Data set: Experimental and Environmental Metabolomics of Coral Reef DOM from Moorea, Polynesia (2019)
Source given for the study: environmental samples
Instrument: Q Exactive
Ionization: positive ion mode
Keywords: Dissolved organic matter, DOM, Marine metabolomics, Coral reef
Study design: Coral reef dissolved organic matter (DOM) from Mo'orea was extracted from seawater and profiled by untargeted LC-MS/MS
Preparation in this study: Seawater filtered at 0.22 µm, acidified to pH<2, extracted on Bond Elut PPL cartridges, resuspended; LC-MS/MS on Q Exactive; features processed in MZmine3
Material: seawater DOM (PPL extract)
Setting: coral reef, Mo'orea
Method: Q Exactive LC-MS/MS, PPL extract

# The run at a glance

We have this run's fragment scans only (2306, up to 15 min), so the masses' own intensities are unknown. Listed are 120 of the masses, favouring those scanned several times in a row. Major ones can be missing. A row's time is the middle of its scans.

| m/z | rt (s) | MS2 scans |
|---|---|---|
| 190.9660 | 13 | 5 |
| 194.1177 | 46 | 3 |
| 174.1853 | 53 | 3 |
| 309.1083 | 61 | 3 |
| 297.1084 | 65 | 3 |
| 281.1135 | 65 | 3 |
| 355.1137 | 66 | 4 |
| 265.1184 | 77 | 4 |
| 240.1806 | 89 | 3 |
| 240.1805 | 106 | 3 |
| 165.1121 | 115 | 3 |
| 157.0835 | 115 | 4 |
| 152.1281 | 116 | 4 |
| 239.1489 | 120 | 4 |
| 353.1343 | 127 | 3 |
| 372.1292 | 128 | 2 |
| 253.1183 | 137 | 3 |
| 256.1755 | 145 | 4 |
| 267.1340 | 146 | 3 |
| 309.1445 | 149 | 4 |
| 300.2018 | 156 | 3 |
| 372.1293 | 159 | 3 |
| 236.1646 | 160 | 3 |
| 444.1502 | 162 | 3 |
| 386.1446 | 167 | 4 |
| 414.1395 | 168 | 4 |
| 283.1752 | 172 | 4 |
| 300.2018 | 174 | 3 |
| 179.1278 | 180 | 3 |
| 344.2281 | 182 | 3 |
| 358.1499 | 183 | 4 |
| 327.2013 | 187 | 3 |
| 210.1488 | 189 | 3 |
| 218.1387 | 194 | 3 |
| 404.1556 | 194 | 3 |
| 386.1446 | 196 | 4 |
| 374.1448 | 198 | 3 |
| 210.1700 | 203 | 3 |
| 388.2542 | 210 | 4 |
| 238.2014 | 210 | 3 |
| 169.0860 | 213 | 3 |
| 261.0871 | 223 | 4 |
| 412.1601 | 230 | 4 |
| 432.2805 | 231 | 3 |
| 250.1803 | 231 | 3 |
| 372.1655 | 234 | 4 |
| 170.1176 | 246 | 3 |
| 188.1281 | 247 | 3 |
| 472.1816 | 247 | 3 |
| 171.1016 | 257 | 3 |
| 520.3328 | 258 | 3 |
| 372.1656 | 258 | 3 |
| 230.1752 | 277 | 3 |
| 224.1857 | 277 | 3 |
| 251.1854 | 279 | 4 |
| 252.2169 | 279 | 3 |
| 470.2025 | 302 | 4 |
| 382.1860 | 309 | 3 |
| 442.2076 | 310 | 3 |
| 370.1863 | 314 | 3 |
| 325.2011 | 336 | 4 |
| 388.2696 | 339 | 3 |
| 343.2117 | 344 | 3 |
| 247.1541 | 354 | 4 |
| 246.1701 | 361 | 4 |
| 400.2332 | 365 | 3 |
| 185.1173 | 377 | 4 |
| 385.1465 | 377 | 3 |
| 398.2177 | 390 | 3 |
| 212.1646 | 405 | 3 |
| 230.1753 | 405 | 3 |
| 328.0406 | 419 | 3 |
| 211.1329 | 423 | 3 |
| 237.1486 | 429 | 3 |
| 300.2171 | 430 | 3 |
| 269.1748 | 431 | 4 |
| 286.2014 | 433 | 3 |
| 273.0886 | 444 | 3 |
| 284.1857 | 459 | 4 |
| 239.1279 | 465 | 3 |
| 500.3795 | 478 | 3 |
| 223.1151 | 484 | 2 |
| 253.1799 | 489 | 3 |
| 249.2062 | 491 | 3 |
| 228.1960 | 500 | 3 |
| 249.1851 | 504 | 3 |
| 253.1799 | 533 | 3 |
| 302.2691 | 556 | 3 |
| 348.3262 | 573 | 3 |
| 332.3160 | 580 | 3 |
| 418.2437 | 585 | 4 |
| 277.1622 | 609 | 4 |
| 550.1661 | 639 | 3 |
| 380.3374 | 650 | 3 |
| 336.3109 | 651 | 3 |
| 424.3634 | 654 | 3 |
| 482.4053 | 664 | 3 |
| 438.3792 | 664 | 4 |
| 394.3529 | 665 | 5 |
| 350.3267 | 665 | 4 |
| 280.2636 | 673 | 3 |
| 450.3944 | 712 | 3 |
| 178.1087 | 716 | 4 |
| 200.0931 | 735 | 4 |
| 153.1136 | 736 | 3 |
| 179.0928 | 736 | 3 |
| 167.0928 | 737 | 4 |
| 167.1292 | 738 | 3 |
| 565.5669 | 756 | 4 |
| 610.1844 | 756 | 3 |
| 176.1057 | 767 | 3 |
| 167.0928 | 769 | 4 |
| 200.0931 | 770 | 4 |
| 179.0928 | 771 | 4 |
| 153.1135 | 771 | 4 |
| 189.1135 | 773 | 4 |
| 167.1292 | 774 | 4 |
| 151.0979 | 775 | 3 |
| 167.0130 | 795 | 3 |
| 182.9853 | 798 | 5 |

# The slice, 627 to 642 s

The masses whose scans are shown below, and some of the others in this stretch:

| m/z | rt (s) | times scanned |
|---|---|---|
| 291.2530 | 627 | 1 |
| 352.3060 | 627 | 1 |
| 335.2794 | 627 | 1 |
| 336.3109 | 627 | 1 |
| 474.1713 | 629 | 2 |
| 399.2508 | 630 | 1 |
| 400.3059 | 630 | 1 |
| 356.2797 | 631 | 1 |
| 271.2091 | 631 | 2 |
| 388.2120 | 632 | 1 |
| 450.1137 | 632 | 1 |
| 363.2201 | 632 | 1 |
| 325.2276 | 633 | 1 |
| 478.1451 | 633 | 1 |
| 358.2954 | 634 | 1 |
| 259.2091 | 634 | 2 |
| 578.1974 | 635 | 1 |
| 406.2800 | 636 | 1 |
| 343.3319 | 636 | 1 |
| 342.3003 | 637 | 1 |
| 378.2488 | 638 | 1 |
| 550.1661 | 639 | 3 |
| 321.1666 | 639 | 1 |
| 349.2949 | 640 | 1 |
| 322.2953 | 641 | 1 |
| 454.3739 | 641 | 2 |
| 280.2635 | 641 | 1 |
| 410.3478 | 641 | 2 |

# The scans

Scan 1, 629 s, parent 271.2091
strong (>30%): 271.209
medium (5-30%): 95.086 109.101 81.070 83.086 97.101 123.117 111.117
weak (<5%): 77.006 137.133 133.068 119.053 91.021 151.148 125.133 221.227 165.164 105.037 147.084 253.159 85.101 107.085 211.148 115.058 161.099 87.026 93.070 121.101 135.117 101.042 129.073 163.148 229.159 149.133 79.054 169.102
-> Likely formula C16H30OS ([M+H]+, ion C16H31OS+).
Annotated peaks:
- 271.209 precursor
- 221.227 C16H29+ (loss of H2OS)
- 165.164 C12H21+
- 163.148 C12H19+
- 161.099 C8H17OS+
- 151.148 C11H19+
- 149.133 C11H17+
- 147.084 C7H15OS+
- 137.133 C10H17+
- 135.117 C10H15+
- 133.068 C6H13OS+
- 129.073 C7H13S+
- 125.133 C9H17+
- 123.117 C9H15+
- 121.101 C9H13+
- 119.053 C5H11OS+
- 115.058 C6H11S+
- 111.117 C8H15+
- 109.101 C8H13+
- 107.085 C8H11+
- 105.037 C4H9OS+
- 101.042 C5H9S+
- 97.101 C7H13+
- 95.086 C7H11+
- 93.070 C7H9+
- 91.021 C3H7OS+
- 87.026 C4H7S+
- 85.101 C6H13+
- 83.086 C6H11+
- 81.070 C6H9+
- 79.054 C6H7+
- 77.006 C2H5OS+

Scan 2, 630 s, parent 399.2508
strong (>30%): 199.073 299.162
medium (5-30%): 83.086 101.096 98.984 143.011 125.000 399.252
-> [M+H]+ of Tri(butoxyethyl)phosphate (C18H39O7P); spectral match. CCCCOCCOP(=O)(OCCOCCCC)OCCOCCCC.
Annotated peaks:
- 399.252 precursor
- 299.162 C12H28O6P+
- 199.073 C6H16O5P+
- 143.011 C2H8O5P+
- 125.000 C2H6O4P+
- 101.096 C6H13O+
- 98.984 H4O4P+
- 83.086 C6H11+

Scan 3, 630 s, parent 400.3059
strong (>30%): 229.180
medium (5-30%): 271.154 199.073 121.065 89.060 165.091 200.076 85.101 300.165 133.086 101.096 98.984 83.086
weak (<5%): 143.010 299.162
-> Likely formula C22H38O5 ([M+NH4]+, ion C22H42NO5+).
Possible structures for C22H38O5 [M+NH4]+ (probability):
- Triton X-45(n=4), CC(C)(C)CC(C)(C)c1ccc(OCCOCCOCCOCCO)cc1: 11%
- not listed: 89%
Annotated peaks:
- 271.154 C14H23O5+
- 229.180 C13H25O3+
- 165.091 C10H13O2+
- 121.065 C8H9O+
- 101.096 C6H13O+
- 85.101 C6H13+
- 83.086 C6H11+

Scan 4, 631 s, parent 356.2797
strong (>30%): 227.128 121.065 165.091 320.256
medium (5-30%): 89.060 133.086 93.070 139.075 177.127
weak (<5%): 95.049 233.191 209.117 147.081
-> Likely formula C20H34O4 ([M+NH4]+, ion C20H38NO4+). Class: Benzene and substituted derivatives.
Possible structures for C20H34O4 [M+NH4]+ (probability):
- CC(C)(C)CC(C)(C)c1ccc(OCCOCCOCCO)cc1: 49%
- not listed: 51%
Annotated peaks:
- 227.128 C12H19O4+
- 177.127 C12H17O+
- 165.091 C10H13O2+
- 147.081 C10H11O+
- 139.075 C8H11O2+
- 121.065 C8H9O+
- 95.049 C6H7O+
- 93.070 C7H9+

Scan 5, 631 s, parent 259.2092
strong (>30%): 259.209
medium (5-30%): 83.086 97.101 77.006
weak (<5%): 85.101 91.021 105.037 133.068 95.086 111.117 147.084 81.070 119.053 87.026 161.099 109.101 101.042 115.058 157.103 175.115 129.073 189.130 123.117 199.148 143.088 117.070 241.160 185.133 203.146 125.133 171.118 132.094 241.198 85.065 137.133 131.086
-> Likely formula C15H30OS ([M+H]+, ion C15H31OS+).
Annotated peaks:
- 259.209 precursor
- 241.198 C15H29S+ (loss of H2O)
- 203.146 C11H23OS+ (loss of C4H8)
- 189.130 C10H21OS+ (loss of C5H10)
- 175.115 C9H19OS+ (loss of C6H12)
- 161.099 C8H17OS+ (loss of C7H14)
- 147.084 C7H15OS+
- 137.133 C10H17+
- 133.068 C6H13OS+
- 129.073 C7H13S+
- 125.133 C9H17+
- 123.117 C9H15+
- 119.053 C5H11OS+
- 115.058 C6H11S+
- 111.117 C8H15+
- 109.101 C8H13+
- 105.037 C4H9OS+
- 101.042 C5H9S+
- 97.101 C7H13+
- 95.086 C7H11+
- 91.021 C3H7OS+
- 87.026 C4H7S+
- 85.101 C6H13+
- 85.065 C5H9O+
- 83.086 C6H11+
- 81.070 C6H9+
- 77.006 C2H5OS+

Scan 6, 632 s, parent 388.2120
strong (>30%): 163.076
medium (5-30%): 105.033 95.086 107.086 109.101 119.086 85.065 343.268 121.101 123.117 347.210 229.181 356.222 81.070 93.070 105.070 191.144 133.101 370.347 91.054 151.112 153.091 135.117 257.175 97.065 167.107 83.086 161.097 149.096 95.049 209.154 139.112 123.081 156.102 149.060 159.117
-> Likely formula C22H26O5 ([M+NH4]+, ion C22H30NO5+).
Possible structures for C22H26O5 [M+NH4]+ (probability):
- CC1(C)CCCC2(C)C1C(OC(=O)c1ccccc1)C=C(C=O)C2(O)C=O: 15%
- not listed: 85%
Annotated peaks:
- 347.210 C20H29NO4+•
- 257.175 C14H25O4+
- 229.181 C13H25O3+
- 209.154 C13H21O2+
- 191.144 C13H19O+
- 167.107 C10H15O2+
- 163.076 C10H11O2+
- 161.097 C11H13O+
- 159.117 C12H15+
- 156.102 C8H14NO2+
- 153.091 C9H13O2+
- 151.112 C10H15O+
- 149.096 C10H13O+
- 149.060 C9H9O2+
- 139.112 C9H15O+
- 135.117 C10H15+
- 133.101 C10H13+
- 123.117 C9H15+
- 123.081 C8H11O+
- 121.101 C9H13+
- 119.086 C9H11+
- 109.101 C8H13+
- 107.086 C8H11+
- 105.070 C8H9+
- 105.033 C7H5O+
- 97.065 C6H9O+
- 95.086 C7H11+
- 95.049 C6H7O+
- 93.070 C7H9+
- 91.054 C7H7+
- 85.065 C5H9O+
- 83.086 C6H11+
- 81.070 C6H9+

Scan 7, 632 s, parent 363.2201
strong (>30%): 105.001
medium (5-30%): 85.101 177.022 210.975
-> Likely formula C18H34O5S ([M+H]+, ion C18H35O5S+).
Possible structures for C18H34O5S [M+H]+ (probability):
- CCCCCCCCCCCCOC(=O)CCS(=O)CCC(=O)O (in silico): 12%
- not listed: 88%
Annotated peaks:
- 177.022 C6H9O4S+
- 105.001 C3H5O2S+
- 85.101 C6H13+

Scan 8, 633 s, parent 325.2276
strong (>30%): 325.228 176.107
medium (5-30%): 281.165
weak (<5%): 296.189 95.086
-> Ion formula C21H29N2O+; adduct and structure open. Class: Benzene and substituted derivatives.
Annotated peaks:
- 325.228 precursor
- 281.165 C18H21N2O+ (loss of C3H8)
- 176.107 C11H14NO+
- 95.086 C7H11+

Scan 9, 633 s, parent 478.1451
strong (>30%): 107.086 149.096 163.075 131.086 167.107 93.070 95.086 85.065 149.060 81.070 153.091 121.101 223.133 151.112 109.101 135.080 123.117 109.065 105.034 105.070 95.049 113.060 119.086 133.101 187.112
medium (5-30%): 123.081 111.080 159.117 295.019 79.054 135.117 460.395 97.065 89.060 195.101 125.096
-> By mass alone: 159.117 C12H15+, 153.091 C9H13O2+, 151.112 C10H15O+, 149.096 C10H13O+, 135.117 C10H15+, 135.080 C9H11O+, 133.101 C10H13+, 131.086 C10H11+, 125.096 C8H13O+, 123.117 C9H15+, 123.081 C8H11O+, 121.101 C9H13+, 119.086 C9H11+, 113.060 C6H9O2+, 111.080 C7H11O+, 109.101 C8H13+, 107.086 C8H11+, 105.070 C8H9+, 97.065 C6H9O+, 95.086 C7H11+, 95.049 C6H7O+, 93.070 C7H9+, 89.060 C4H9O2+, 85.065 C5H9O+, 81.070 C6H9+, 79.054 C6H7+. Candidate ion formulas, none certain: C17H30NNaO11P+, score 0.11.

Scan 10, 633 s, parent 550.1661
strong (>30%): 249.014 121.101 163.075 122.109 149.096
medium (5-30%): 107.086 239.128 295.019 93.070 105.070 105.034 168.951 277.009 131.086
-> By mass alone: 149.096 C10H13O+, 131.086 C10H11+, 121.101 C9H13+, 107.086 C8H11+, 105.070 C8H9+, 93.070 C7H9+. Candidate ion formulas, none certain: C28H33KNO6S+, score 0.10.

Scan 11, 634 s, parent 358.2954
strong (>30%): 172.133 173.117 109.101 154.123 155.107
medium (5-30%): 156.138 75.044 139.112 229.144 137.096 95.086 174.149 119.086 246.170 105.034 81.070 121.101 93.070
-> Ion formula C20H40NO4+; adduct and structure open.
Annotated peaks:
- 246.170 C12H24NO4+
- 229.144 C12H21O4+
- 174.149 C9H20NO2+
- 173.117 C9H17O3+
- 172.133 C9H18NO2+
- 156.138 C9H18NO+
- 155.107 C9H15O2+
- 154.123 C9H16NO+
- 139.112 C9H15O+
- 137.096 C9H13O+
- 121.101 C9H13+
- 119.086 C9H11+
- 109.101 C8H13+
- 105.034 C7H5O+
- 95.086 C7H11+
- 93.070 C7H9+
- 81.070 C6H9+
- 75.044 C3H7O2+

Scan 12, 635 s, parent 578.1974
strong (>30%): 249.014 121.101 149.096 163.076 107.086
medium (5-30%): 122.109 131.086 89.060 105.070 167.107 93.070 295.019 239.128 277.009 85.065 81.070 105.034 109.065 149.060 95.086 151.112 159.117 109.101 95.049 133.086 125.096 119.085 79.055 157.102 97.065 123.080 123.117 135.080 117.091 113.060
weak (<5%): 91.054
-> By mass alone: 167.107 C10H15O2+, 159.117 C12H15+, 157.102 C12H13+, 151.112 C10H15O+, 149.096 C10H13O+, 135.080 C9H11O+, 133.086 C6H13O3+, 131.086 C10H11+, 125.096 C8H13O+, 123.117 C9H15+, 121.101 C9H13+, 119.085 C9H11+, 117.091 C6H13O2+, 113.060 C6H9O2+, 109.101 C8H13+, 109.065 C7H9O+, 107.086 C8H11+, 105.070 C8H9+, 97.065 C6H9O+, 95.086 C7H11+, 95.049 C6H7O+, 93.070 C7H9+, 89.060 C4H9O2+, 85.065 C5H9O+, 81.070 C6H9+, 79.055 C6H7+. Candidate ion formulas, none certain: C22H38NNaO13P+, score 0.25.

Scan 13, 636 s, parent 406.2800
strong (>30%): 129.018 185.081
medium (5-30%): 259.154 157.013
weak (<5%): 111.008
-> Likely formula C20H36O7 ([M+NH4]+, ion C20H40NO7+).
Possible structures for C20H36O7 [M+NH4]+ (probability):
- CCCCCCOC(=O)C(O)(CC(=O)OCCCC)CC(=O)OCCCC: 28%
- CCCCCCOC(=O)CC(O)(CC(=O)OCCCC)C(=O)OCCCC (in silico): 15%
- tributyl 2-ethoxypropane-1,2,3-tricarboxylate, CCCCOC(=O)CC(CC(=O)OCCCC)(OCC)C(=O)OCCCC: 4%
- not listed: 53%
Annotated peaks:
- 259.154 C13H23O5+
- 185.081 C9H13O4+
- 157.013 C6H5O5+
- 129.018 C5H5O4+
- 111.008 C5H3O3+

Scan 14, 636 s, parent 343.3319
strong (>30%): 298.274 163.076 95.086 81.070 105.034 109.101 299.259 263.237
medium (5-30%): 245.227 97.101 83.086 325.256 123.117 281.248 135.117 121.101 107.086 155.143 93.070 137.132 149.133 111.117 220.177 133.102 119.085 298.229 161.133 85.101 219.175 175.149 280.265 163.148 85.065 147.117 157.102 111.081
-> Precursor loses C2H7N to 298.274. By mass alone: 155.143 C10H19O+, 137.132 C10H17+, 135.117 C10H15+, 133.102 C10H13+, 123.117 C9H15+, 121.101 C9H13+, 119.085 C9H11+, 111.117 C8H15+, 111.081 C7H11O+, 109.101 C8H13+, 107.086 C8H11+, 97.101 C7H13+, 95.086 C7H11+, 93.070 C7H9+, 85.101 C6H13+, 85.065 C5H9O+, 83.086 C6H11+, 81.070 C6H9+. Candidate ion formulas, none certain: C20H43N2O2+, score 0.32.

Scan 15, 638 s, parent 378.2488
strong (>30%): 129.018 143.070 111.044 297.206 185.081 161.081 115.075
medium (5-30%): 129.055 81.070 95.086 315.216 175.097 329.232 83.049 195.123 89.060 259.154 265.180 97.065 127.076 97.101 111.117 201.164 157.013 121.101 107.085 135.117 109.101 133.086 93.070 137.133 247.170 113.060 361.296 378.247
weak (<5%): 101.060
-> Tentatively Tributyl citrate, CCCCOC(=O)CC(O)(CC(=O)OCCCC)C(=O)OCCCC (C18H32O7, [M+NH4]+). Class: Carboxylic acids and derivatives.
Possible structures for C18H32O7 [M+NH4]+ (probability):
- Tributyl citrate, CCCCOC(=O)CC(O)(CC(=O)OCCCC)C(=O)OCCCC: 57%
- tris(2-methylpropyl) 2-hydroxypropane-1,2,3-tricarboxylate, CC(C)COC(=O)CC(O)(CC(=O)OCC(C)C)C(=O)OCC(C)C: 10%
- CCCCOC(=O)CC(O)(CC(=O)OCC(C)C)C(=O)OCC(C)C: 4%
- not listed: 29%
Annotated peaks:
- 378.247 precursor
- 315.216 C17H31O5+ (loss of CH5NO2)
- 297.206 C17H29O4+
- 265.180 C16H25O3+
- 259.154 C13H23O5+
- 247.170 C16H23O2+
- 201.164 C15H21+
- 195.123 C8H19O5+
- 185.081 C9H13O4+
- 175.097 C8H15O4+
- 161.081 C7H13O4+
- 157.013 C6H5O5+
- 143.070 C7H11O3+
- 137.133 C10H17+
- 135.117 C10H15+
- 133.086 C6H13O3+
- 129.055 C6H9O3+
- 129.018 C5H5O4+
- 127.076 C7H11O2+
- 121.101 C9H13+
- 115.075 C6H11O2+
- 113.060 C6H9O2+
- 111.117 C8H15+
- 111.044 C6H7O2+
- 109.101 C8H13+
- 107.085 C8H11+
- 101.060 C5H9O2+
- 97.101 C7H13+
- 97.065 C6H9O+
- 95.086 C7H11+
- 93.070 C7H9+
- 89.060 C4H9O2+
- 83.049 C5H7O+
- 81.070 C6H9+

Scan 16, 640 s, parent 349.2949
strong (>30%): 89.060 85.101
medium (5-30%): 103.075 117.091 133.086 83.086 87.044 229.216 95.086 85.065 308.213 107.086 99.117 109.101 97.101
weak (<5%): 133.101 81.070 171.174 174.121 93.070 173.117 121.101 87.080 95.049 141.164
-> Likely formula C19H40O5 ([M+H]+, ion C19H41O5+). Class: Organooxygen compounds.
Annotated peaks:
- 229.216 C14H29O2+
- 173.117 C9H17O3+
- 171.174 C11H23O+
- 141.164 C10H21+
- 133.101 C10H13+
- 121.101 C9H13+
- 117.091 C6H13O2+
- 109.101 C8H13+
- 107.086 C8H11+
- 103.075 C5H11O2+
- 99.117 C7H15+
- 97.101 C7H13+
- 95.086 C7H11+
- 95.049 C6H7O+
- 93.070 C7H9+
- 87.080 C5H11O+
- 87.044 C4H7O2+
- 85.101 C6H13+
- 85.065 C5H9O+
- 83.086 C6H11+
- 81.070 C6H9+

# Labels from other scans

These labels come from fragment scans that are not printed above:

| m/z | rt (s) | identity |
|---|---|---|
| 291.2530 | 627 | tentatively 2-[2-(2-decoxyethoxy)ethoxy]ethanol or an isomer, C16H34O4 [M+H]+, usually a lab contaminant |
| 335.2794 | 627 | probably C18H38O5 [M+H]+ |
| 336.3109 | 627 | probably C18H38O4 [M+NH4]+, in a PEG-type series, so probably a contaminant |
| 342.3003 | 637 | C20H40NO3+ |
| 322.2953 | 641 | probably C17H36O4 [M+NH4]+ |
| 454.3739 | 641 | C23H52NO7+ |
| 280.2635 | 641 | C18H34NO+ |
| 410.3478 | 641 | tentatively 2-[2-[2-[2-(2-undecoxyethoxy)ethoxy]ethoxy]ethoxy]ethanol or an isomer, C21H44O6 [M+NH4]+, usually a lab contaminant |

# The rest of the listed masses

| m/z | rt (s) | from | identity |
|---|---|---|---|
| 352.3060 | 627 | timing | probably [M+NH4]+ of the molecule that gives 335.2794 (C18H38O5) |
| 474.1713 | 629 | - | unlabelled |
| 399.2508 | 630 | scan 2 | putatively Tri(butoxyethyl)phosphate, C18H39O7P [M+H]+, usually a lab contaminant |
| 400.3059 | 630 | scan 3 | probably C22H38O5 [M+NH4]+ |
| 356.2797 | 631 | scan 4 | probably C20H34O4 [M+NH4]+ |
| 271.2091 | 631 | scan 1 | probably C16H30OS [M+H]+ |
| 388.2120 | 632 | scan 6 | probably C22H26O5 [M+NH4]+ |
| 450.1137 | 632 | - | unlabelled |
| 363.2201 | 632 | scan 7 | probably C18H34O5S [M+H]+ |
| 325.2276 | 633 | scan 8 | C21H29N2O+ |
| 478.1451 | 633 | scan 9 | unlabelled |
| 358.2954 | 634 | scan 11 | C20H40NO4+ |
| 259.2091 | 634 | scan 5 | probably C15H30OS [M+H]+ |
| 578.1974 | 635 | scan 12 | unlabelled |
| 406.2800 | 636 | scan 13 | probably C20H36O7 [M+NH4]+ |
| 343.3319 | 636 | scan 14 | unlabelled |
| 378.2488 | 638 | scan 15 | tentatively Tributyl citrate, C18H32O7 [M+NH4]+, usually a lab contaminant |
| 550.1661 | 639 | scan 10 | unlabelled |
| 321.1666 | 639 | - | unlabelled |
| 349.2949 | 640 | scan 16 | probably C19H40O5 [M+H]+ |

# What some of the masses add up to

- At 627 s, 2 masses probably come from one molecule, C18H38O5: 335.2794 [M+H]+ and 352.3060 [M+NH4]+.